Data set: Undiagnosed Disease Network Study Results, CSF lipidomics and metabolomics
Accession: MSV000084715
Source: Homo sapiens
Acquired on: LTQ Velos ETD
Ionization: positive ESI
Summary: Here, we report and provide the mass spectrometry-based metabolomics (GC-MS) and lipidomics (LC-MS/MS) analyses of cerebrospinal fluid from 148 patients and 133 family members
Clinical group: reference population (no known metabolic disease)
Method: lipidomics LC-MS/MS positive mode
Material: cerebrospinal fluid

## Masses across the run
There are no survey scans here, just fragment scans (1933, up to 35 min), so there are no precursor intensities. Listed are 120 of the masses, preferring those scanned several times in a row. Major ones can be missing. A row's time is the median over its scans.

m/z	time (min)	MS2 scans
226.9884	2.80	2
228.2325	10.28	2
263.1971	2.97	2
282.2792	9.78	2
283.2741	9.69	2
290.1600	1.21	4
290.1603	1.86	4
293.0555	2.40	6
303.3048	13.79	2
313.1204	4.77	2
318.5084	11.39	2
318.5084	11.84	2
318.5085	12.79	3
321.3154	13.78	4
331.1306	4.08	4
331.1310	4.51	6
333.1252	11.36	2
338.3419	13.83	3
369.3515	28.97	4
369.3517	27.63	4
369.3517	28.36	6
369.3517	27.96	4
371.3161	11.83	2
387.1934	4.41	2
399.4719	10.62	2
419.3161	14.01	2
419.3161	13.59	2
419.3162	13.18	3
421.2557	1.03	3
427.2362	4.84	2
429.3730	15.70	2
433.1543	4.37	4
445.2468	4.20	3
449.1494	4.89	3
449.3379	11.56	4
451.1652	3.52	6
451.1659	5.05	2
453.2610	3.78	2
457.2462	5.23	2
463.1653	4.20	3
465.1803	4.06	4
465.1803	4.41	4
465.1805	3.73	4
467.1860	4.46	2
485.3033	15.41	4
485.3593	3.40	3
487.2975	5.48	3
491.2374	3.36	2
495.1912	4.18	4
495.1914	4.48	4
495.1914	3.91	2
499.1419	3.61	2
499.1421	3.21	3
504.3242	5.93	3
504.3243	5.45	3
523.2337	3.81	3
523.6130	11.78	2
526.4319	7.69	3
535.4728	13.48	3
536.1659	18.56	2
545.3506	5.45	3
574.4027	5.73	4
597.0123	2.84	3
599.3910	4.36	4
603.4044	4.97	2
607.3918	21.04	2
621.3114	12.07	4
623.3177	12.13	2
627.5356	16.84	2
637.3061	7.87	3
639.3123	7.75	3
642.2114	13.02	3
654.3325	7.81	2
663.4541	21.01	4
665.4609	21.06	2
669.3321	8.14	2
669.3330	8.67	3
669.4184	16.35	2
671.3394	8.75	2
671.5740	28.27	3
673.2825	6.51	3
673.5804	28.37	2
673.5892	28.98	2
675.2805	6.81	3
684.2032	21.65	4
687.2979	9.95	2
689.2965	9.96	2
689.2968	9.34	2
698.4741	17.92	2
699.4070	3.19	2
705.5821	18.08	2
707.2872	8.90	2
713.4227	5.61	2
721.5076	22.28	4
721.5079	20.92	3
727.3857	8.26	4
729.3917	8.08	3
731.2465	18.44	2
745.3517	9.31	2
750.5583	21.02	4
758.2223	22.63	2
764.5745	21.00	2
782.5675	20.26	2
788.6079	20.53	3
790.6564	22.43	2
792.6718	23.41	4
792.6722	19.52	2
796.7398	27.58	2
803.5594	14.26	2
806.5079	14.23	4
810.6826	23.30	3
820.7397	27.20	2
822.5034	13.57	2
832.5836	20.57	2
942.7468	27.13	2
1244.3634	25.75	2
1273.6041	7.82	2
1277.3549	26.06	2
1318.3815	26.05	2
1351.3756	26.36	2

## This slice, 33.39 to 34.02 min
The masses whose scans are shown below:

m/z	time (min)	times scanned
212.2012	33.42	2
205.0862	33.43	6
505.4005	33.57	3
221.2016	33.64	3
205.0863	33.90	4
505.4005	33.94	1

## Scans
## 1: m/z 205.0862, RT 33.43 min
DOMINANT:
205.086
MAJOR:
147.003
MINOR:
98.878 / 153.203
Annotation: Best ion formula, uncertain: C12H13O3+.

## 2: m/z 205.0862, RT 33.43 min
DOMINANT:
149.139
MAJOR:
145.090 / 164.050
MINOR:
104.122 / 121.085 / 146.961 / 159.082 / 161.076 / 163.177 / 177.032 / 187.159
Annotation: The ion is C12H13O3+. A better scan would help confirm this. Much of the strong signal is not assigned to this ion.

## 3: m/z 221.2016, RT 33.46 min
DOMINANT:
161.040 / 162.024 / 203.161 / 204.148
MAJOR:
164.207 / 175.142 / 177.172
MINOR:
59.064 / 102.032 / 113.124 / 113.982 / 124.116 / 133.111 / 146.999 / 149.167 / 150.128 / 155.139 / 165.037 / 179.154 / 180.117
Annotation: Losses from the precursor: C3H6 to 179.154. By mass alone: 150.128 C10H16N+.

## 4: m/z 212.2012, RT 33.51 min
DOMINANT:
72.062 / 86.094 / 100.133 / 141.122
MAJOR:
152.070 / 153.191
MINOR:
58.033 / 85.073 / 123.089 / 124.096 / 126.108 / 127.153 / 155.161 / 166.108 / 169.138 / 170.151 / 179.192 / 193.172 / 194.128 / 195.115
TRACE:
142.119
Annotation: Best ion formula, uncertain: C13H26NO+. Much of the strong signal is not assigned to this ion.

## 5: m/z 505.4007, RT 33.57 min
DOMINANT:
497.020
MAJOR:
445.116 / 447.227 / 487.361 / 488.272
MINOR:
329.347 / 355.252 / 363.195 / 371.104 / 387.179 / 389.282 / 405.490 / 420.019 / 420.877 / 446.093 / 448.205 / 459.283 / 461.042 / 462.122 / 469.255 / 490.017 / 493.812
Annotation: Best ion formula, uncertain: C30H53N2O4+. A better scan would help confirm this.

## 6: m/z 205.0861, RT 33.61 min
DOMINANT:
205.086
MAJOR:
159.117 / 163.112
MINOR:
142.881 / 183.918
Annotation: Best ion formula, uncertain: C12H13O3+. A better scan would help confirm this.

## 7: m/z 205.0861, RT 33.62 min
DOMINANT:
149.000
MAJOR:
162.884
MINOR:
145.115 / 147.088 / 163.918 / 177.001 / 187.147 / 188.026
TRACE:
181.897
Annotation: Best ion formula, uncertain: C12H13O3+. A better scan would help confirm this. Much of the strong signal is not assigned to this ion.

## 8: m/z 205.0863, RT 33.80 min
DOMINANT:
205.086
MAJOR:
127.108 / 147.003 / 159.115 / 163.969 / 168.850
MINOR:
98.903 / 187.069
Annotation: Best ion formula, uncertain: C12H13O3+. A better scan would help confirm this.

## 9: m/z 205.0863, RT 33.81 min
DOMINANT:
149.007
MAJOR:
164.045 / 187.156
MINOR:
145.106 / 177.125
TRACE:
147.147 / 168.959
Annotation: Best ion formula, uncertain: C12H13O3+. A better scan would help confirm this. Much of the strong signal is not assigned to this ion.

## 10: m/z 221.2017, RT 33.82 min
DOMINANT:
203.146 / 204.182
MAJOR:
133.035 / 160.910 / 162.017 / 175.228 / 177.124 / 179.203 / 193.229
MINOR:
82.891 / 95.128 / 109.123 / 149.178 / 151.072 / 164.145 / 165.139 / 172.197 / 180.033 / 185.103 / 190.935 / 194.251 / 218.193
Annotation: Losses from the precursor: C4H8 to 165.139. By mass alone: 165.139 C10H17N2+.

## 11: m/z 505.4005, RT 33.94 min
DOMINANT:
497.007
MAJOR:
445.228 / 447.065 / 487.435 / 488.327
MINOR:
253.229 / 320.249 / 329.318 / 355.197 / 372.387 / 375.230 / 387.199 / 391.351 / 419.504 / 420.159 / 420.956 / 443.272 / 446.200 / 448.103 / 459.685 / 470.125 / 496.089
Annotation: Best ion formula, uncertain: C30H53N2O4+. A better scan would help confirm this. Much of the strong signal is not assigned to this ion.

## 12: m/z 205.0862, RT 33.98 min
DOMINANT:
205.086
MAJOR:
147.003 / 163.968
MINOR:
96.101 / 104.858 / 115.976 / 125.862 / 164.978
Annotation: Best ion formula, uncertain: C12H13O3+. A better scan would help confirm this.

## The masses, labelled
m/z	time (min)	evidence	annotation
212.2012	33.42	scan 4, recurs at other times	tentatively C13H26NO+ (the spectrum may be mixed) (perhaps background, or a peak's tail)
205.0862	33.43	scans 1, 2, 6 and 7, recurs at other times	tentatively C12H13O3+ (perhaps background, or a peak's tail)
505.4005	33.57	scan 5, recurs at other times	tentatively C30H53N2O4+ (perhaps background, or a peak's tail)
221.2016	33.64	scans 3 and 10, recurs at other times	not assigned (perhaps background, or a peak's tail)
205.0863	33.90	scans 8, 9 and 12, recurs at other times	tentatively C12H13O3+ (perhaps background, or a peak's tail)
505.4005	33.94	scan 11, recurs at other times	tentatively C30H53N2O4+ (the spectrum may be mixed) (perhaps background, or a peak's tail)